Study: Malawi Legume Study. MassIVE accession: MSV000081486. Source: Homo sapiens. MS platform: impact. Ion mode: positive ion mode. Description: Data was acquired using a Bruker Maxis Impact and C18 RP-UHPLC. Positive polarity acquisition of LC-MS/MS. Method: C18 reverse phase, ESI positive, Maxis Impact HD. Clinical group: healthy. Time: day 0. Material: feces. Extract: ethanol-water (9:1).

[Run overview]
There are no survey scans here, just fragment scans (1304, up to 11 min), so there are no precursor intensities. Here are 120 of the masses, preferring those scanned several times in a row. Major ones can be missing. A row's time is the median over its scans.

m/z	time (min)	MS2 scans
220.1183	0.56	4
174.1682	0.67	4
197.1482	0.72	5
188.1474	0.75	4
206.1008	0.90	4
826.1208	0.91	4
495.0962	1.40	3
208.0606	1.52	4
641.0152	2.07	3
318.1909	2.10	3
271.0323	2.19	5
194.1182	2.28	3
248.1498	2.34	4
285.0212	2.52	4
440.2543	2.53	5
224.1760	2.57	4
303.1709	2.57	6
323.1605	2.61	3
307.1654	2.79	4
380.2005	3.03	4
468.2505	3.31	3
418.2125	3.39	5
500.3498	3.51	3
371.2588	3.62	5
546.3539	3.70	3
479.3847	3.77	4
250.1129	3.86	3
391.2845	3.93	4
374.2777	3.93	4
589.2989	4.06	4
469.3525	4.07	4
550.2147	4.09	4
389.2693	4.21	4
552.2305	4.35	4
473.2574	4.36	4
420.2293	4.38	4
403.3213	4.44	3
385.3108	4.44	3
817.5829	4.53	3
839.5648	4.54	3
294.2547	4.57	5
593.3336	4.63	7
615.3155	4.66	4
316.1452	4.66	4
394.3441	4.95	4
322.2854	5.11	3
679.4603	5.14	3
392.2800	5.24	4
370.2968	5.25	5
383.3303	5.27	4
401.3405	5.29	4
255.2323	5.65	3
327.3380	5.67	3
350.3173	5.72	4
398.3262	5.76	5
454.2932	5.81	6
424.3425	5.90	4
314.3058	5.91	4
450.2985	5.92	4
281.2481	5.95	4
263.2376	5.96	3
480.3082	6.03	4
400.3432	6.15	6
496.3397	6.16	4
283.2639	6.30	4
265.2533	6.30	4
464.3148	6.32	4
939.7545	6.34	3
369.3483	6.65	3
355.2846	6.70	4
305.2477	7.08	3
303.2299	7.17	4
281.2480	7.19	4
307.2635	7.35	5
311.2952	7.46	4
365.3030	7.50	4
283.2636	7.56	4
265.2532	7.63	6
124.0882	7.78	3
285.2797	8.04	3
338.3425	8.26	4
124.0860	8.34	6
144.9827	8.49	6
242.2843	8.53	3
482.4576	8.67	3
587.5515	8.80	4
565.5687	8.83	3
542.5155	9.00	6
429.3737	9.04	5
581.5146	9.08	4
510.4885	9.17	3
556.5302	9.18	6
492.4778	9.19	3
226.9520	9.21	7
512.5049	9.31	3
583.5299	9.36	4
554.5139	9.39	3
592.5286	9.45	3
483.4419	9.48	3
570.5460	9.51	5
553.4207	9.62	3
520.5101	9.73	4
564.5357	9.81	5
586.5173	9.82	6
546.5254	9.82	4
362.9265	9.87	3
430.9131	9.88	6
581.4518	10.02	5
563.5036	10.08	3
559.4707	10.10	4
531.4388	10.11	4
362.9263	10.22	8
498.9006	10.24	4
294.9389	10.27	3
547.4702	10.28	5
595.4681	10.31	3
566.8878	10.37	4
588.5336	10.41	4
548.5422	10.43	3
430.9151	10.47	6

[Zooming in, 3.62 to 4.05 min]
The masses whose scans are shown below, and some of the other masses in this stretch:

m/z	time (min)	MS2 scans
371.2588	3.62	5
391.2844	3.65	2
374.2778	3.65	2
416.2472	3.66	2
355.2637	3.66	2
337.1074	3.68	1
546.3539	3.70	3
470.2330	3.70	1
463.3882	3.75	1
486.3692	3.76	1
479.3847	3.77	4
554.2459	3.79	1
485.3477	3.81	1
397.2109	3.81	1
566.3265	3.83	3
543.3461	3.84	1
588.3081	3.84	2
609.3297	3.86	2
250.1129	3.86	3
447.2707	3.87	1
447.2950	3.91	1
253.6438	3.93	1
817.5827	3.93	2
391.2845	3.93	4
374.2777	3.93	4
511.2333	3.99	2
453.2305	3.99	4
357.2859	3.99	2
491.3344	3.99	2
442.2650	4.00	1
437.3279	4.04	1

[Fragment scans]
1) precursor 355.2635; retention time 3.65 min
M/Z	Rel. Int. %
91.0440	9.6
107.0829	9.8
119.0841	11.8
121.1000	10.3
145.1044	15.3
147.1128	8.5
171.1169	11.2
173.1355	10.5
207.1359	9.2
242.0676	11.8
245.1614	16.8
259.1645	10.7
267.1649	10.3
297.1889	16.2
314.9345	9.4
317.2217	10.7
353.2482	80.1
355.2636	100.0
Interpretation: Tentative composition C24H35O2+.

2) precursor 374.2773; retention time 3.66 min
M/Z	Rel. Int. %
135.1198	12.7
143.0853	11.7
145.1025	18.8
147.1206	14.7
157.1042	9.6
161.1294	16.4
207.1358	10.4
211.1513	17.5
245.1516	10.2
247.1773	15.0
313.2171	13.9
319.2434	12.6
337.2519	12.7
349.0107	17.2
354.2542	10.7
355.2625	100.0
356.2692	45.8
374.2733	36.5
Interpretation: By mass alone: 143.0853 C11H11+.

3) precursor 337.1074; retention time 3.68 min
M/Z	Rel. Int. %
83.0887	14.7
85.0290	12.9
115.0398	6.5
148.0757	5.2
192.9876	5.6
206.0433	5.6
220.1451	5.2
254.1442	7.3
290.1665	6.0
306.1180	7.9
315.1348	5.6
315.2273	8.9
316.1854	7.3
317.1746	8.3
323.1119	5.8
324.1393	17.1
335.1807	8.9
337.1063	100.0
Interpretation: By mass alone: 85.0290 C4H5O2+.

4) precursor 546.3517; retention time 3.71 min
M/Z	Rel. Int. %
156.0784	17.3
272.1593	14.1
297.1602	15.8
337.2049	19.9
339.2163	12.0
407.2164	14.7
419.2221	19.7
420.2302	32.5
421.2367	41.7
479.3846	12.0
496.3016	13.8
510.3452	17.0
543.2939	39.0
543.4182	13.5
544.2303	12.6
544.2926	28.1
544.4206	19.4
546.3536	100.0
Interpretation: Tentative composition C30H48N3O6+. This scan alone may not settle the call.

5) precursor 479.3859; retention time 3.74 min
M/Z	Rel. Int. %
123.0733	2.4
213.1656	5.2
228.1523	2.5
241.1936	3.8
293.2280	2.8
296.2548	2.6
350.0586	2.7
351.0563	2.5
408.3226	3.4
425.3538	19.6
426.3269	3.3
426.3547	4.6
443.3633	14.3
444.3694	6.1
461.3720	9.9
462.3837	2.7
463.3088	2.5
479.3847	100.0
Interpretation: Neutral losses: 2 H2O to 443.3633, 3 H2O to 425.3538. [M+H]+ of C28H50N2O4; a weak lead is Putrescine-CA, CC(CCC(=O)NCCCCN)C1CCC2C3C(O)CC4CC(O)CCC4(C)C3CC(O)C12C or something close to it.
Structure candidates for C28H50N2O4 [M+H]+, most likely first:
Putrescine-CA, CC(CCC(=O)NCCCCN)C1CCC2C3C(O)CC4CC(O)CCC4(C)C3CC(O)C12C 0.12
CC(CCC(=O)NCCN(C)C)C1CCC2C3C(O)CC4CC(O)CCC4(C)C3CC(O)C12C 0.06
CC(CCC(=O)NCCCCN)C1CCC2C3C(O)C(O)C4CC(O)CCC4(C)C3CCC12C (in silico) 0.05
not listed 0.77

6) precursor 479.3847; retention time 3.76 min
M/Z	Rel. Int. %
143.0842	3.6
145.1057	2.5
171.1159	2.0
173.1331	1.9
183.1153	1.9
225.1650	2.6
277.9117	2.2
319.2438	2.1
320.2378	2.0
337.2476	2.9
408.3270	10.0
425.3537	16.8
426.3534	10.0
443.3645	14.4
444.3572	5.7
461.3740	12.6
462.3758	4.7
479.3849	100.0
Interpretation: Neutral losses: H2O to 461.3740, 3 H2O to 425.3537. Likely Putrescine-CA, CC(CCC(=O)NCCCCN)C1CCC2C3C(O)CC4CC(O)CCC4(C)C3CC(O)C12C or a close isomer (C28H50N2O4, [M+H]+). Class: Steroids and steroid derivatives.
Structure candidates for C28H50N2O4 [M+H]+, most likely first:
Putrescine-CA, CC(CCC(=O)NCCCCN)C1CCC2C3C(O)CC4CC(O)CCC4(C)C3CC(O)C12C 0.47
CC(CCC(=O)NCCCCN)C1CCC2C3C(O)C(O)C4CC(O)CCC4(C)C3CCC12C (in silico) 0.03
not listed 0.50

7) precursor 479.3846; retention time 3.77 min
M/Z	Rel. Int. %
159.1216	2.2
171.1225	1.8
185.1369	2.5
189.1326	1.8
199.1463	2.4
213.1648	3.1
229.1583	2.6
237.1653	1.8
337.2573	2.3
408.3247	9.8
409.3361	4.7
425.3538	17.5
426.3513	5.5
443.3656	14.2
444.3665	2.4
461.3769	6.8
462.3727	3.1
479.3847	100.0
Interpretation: Tentative composition C28H51N2O4+. This scan alone may not settle the call.

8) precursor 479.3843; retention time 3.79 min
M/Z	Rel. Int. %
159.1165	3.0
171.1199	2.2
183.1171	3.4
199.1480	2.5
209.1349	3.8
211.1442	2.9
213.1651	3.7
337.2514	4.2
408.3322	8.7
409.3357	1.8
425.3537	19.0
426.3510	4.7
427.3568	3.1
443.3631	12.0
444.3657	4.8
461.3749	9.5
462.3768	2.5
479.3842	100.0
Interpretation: Neutral losses: 2 H2O to 443.3631. Likely Putrescine-CA, CC(CCC(=O)NCCCCN)C1CCC2C3C(O)CC4CC(O)CCC4(C)C3CC(O)C12C or a close isomer (C28H50N2O4, [M+H]+). Class: Steroids and steroid derivatives.
Structure candidates for C28H50N2O4 [M+H]+, most likely first:
Putrescine-CA, CC(CCC(=O)NCCCCN)C1CCC2C3C(O)CC4CC(O)CCC4(C)C3CC(O)C12C 0.46
CC(CCC(=O)NCCCCN)C1CCC2C3C(O)C(O)C4CC(O)CCC4(C)C3CCC12C (in silico) 0.03
not listed 0.51

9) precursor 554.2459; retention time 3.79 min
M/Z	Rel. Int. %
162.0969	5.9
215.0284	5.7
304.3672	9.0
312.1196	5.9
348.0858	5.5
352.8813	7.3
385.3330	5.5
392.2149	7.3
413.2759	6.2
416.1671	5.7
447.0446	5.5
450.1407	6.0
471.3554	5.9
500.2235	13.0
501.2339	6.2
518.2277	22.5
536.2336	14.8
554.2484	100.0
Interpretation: Neutral losses: H2O to 536.2336. Candidate ion formulas, none certain: C27H35F3N3O6+, score 0.17.

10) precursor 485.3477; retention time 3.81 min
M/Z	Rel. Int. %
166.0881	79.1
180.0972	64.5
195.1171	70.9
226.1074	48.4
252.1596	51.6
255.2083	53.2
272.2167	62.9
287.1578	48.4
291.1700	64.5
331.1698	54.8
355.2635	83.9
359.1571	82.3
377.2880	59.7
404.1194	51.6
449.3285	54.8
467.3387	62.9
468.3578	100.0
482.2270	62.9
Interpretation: Tentative composition C27H49O7+. Much of the strong signal is not assigned to this ion.

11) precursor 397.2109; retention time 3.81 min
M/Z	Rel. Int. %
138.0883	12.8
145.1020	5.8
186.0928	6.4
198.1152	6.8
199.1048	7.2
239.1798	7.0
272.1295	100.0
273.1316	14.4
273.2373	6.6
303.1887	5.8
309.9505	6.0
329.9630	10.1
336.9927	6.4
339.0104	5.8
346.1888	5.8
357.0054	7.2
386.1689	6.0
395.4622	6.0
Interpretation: Composition C23H29N2O4+; not identified further. This scan alone may not settle the call.

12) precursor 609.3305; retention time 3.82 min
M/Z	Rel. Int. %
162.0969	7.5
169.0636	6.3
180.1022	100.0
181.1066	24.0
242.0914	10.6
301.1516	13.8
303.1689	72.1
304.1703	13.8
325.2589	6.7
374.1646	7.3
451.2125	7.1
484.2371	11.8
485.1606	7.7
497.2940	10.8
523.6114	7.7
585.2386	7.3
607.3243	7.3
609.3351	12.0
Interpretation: Tentative composition C33H45N4O7+. This scan alone may not settle the call.
Structure candidates for C33H44N4O7 [M+H]+, most likely first:
CCC1=C(C)C(Cc2[nH]c(Cc3[nH]c(CC4NC(=O)C(C)=C4CCO)c(C)c3CCC(=O)O)c(CCC(=O)O)c2C)NC1=O 0.12
not listed 0.88

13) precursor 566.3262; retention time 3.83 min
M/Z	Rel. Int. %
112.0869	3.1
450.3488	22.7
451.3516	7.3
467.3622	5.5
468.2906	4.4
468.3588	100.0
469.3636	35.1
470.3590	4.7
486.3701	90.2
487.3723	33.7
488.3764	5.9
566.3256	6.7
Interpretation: C29H48N3O6S+; most likely C29H47N3O6S as [M+H]+. No structure assigned. Class: Steroids and steroid derivatives.
Structure candidates for C29H47N3O6S [M+H]+, most likely first:
CC(CCC(=O)NCCc1cnc[nH]1)C1CCC2C3C(O)CC4CC(OS(=O)(=O)O)CCC4(C)C3CCC12C (in silico) 0.07
CC(CCC(=O)NCCc1cnc[nH]1)C1CCC2C3CCC4CC(OS(=O)(=O)O)CCC4(C)C3CC(O)C12C (in silico) 0.06
CC(CCC(=O)NCCc1cnc[nH]1)C1CCC2C3C(OS(=O)(=O)O)CC4CC(O)CCC4(C)C3CCC12C (in silico) 0.04
not listed 0.83

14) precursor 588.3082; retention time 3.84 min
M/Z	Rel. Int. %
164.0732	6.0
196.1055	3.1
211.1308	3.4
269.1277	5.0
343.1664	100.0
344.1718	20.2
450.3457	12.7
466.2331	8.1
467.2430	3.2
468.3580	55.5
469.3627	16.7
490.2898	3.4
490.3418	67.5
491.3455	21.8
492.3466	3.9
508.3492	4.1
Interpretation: Appears at about the same time as scan 13, and the two masses fit one molecule, C29H47N3O6S, as [M+H]+ there and [M+Na]+ here. The ion is then C29H47N3NaO6S+.

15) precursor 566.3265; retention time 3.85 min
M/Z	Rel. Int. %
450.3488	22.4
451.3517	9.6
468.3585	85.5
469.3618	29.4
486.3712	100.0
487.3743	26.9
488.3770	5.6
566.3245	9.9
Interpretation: C29H48N3O6S+; most likely C29H47N3O6S as [M+H]+. No structure assigned.

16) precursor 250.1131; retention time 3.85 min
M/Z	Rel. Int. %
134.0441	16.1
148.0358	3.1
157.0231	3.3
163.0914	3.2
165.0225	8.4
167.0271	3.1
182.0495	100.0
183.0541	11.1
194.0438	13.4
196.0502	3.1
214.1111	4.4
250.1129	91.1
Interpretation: Neutral losses: C5H8 to 182.0495. [M+H]+ of C11H15N5S; best candidate, uncertain: N-(3-methylbut-2-enyl)-2-methylsulfanyl-7H-purin-6-amine, CSc1nc(NCC=C(C)C)c2[nH]cnc2n1. This scan alone may not settle the call.
Structure candidates for C11H15N5S [M+H]+, most likely first:
N-(3-methylbut-2-enyl)-2-methylsulfanyl-7H-purin-6-amine, CSc1nc(NCC=C(C)C)c2[nH]cnc2n1 0.53
not listed 0.47

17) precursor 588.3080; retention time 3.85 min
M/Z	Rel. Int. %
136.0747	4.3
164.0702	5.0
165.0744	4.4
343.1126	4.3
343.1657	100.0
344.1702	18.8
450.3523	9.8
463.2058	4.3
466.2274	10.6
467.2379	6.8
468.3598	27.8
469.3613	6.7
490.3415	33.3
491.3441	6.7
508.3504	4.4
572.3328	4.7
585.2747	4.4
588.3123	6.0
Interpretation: Appears at about the same time as scan 13, and together they fit one molecule, C29H47N3O6S, as [M+H]+ there and [M+Na]+ here. That would make the ion C29H47N3NaO6S+.

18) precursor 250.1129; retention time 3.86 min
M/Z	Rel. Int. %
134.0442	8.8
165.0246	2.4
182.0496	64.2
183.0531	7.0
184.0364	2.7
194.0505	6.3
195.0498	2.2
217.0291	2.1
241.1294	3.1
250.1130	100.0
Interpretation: Neutral losses: C5H8 to 182.0496. C11H16N5S+; most likely C11H15N5S as [M+H]+. No structure assigned. This scan alone may not settle the call.
Structure candidates for C11H15N5S [M+H]+, most likely first:
N-(3-methylbut-2-enyl)-2-methylsulfanyl-7H-purin-6-amine, CSc1nc(NCC=C(C)C)c2[nH]cnc2n1 0.10
2-cyclopentylsulfanyl-9-methylpurin-6-amine, Cn1cnc2c(N)nc(SC3CCCC3)nc21 0.03
not listed 0.87

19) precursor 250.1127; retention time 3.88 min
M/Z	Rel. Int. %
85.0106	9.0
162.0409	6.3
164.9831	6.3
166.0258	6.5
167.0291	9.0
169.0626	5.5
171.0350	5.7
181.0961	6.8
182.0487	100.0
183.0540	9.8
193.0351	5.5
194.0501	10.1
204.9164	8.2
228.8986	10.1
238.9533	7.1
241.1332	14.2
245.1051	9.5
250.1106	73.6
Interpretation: Neutral losses: C4H8 to 194.0501, C5H8 to 182.0487. Tentative composition C11H16N5S+. This scan alone may not settle the call.
Structure candidates for C11H15N5S [M+H]+, most likely first:
N-(3-methylbut-2-enyl)-2-methylsulfanyl-7H-purin-6-amine, CSc1nc(NCC=C(C)C)c2[nH]cnc2n1 0.26
not listed 0.74

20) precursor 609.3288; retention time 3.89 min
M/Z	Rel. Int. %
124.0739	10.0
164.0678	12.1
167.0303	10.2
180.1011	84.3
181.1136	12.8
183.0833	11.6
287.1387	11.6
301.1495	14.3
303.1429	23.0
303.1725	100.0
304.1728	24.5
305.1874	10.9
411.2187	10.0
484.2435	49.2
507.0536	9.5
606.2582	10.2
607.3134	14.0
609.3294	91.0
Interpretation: Tentative composition C33H45N4O7+. Class: Tetrapyrroles and derivatives.
Structure candidates for C33H44N4O7 [M+H]+, most likely first:
CCC1C(=O)NC(Cc2[nH]c(Cc3[nH]c(C=C4NC(=O)C(C)C4CC)c(C)c3CCC(=O)O)c(CCC(=O)O)c2C)C1=CO 0.04
CC=C1C(=O)NC(Cc2[nH]c(Cc3[nH]c(C=C4C(CC)C(C)C5(O)ON45)c(C)c3CCC(=O)O)c(CCC(=O)O)c2C)C1C 0.03
CCC1=C(C)C(O)(Cc2[nH]c(Cc3[nH]c(C=C4NC(=O)C(C)C4CC)c(C)c3CCC(=O)O)c(CCC(=O)O)c2C)NC1=O 0.03
not listed 0.90

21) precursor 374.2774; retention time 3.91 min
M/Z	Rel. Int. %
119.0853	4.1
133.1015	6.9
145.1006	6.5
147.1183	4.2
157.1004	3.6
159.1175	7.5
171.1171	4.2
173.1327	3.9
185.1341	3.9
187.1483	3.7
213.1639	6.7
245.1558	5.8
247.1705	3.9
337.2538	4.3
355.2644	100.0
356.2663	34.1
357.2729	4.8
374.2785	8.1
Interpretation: By mass alone: 145.1006 C11H13+, 133.1015 C10H13+.

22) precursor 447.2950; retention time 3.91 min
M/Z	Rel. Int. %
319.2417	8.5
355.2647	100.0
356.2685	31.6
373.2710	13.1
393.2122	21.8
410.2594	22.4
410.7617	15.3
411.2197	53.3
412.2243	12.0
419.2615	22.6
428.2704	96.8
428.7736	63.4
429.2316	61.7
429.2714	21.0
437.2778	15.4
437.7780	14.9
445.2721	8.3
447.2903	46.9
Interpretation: Neutral losses: C2H4 to 419.2615. Tentative composition C21H44NaO8+. This ion alone may not settle the call. Much of the strong signal is not assigned to this ion.

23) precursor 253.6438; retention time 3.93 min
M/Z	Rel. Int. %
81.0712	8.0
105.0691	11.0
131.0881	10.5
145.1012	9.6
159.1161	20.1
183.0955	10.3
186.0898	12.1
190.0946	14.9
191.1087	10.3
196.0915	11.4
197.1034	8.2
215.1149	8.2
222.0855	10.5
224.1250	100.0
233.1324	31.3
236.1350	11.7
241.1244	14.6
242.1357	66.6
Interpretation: Unknown.

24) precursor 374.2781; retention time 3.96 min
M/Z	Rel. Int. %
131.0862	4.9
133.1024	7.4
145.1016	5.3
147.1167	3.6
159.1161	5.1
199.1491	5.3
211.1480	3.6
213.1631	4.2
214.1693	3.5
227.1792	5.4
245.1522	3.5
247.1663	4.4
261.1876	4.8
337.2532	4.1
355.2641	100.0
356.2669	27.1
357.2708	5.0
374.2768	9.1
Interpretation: By mass alone: 159.1161 C12H15+, 145.1016 C11H13+.

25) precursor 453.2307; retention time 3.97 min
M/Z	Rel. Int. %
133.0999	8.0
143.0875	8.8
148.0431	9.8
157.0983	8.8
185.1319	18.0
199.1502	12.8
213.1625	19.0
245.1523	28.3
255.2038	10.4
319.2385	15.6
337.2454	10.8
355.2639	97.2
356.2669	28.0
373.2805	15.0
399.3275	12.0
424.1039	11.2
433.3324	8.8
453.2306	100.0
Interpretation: Tentative composition C24H37O6S+.

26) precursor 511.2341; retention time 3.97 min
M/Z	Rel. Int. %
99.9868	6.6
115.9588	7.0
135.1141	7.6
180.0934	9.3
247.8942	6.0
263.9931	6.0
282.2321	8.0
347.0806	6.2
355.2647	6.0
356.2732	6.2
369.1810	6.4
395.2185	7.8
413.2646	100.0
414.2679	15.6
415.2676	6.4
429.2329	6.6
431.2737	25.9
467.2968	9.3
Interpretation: C24H40NaO8S+; most likely C24H40O8S as [M+Na]+. No structure assigned. Class: Steroids and steroid derivatives.

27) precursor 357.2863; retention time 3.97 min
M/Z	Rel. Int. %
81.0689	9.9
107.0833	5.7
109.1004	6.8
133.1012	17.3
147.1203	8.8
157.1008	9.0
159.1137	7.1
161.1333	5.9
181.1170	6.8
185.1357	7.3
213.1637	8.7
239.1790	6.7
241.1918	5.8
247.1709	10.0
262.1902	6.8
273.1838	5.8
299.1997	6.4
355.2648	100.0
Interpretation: By mass alone: 157.1008 C12H13+, 133.1012 C10H13+, 109.1004 C8H13+.

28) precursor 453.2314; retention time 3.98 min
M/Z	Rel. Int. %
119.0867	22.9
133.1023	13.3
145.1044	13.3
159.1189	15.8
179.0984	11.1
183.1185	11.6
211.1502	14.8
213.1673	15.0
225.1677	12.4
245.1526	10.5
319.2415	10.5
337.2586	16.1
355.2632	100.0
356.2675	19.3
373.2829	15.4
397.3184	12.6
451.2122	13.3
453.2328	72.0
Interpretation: No confident match or formula.

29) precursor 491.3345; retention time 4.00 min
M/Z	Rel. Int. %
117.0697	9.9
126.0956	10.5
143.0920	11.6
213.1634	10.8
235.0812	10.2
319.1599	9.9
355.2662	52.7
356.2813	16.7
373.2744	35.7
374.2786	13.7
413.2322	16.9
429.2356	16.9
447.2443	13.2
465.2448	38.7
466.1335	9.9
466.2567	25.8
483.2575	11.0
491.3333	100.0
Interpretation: By mass alone: 143.0920 C5H11N4O+, 117.0697 C9H9+.

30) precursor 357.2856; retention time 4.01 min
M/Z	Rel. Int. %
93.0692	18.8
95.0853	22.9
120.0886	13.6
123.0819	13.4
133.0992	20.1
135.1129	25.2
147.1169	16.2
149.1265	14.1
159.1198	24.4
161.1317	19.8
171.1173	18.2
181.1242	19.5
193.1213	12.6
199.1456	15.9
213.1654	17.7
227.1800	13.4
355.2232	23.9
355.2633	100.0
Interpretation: By mass alone: 161.1317 C12H17+, 147.1169 C11H15+, 135.1129 C5H15N2O2+, 95.0853 C7H11+, 93.0692 C7H9+.

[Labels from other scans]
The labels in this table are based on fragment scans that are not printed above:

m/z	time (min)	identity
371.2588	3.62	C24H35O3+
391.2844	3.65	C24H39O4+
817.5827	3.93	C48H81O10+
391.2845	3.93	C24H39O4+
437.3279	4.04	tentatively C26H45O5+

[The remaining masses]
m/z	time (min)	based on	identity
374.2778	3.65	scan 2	unknown
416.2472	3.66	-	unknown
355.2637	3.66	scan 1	tentatively C24H35O2+
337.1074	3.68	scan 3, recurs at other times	unknown (perhaps background, or a peak's tail)
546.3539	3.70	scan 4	tentatively C30H48N3O6+
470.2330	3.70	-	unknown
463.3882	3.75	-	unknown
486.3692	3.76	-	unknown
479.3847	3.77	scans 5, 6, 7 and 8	likely Putrescine-CA or an isomer, C28H50N2O4 [M+H]+
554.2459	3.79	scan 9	unknown
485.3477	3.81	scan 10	tentatively C27H49O7+ (the spectrum may be mixed)
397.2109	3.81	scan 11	probably C23H29N2O4+
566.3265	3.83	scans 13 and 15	probably C29H47N3O6S [M+H]+
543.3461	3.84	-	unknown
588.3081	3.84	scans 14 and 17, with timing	probably [M+Na]+ of the molecule that gives 566.3265 (C29H47N3O6S)
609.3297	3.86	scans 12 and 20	tentatively C33H45N4O7+
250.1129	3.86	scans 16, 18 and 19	tentatively N-(3-methylbut-2-enyl)-2-methylsulfanyl-7H-purin-6-amine, C11H15N5S [M+H]+
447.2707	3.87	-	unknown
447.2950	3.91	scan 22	tentatively C21H44NaO8+ (the spectrum may be mixed)
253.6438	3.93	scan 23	unknown
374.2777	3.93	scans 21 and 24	unknown
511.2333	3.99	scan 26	probably C24H40O8S [M+Na]+
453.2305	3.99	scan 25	tentatively C24H37O6S+
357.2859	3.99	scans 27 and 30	unknown
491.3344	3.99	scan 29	unknown
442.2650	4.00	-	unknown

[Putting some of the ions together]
- At 3.83 min, 2 masses probably come from one molecule, C29H47N3O6S: 566.3265 [M+H]+ and 588.3081 [M+Na]+.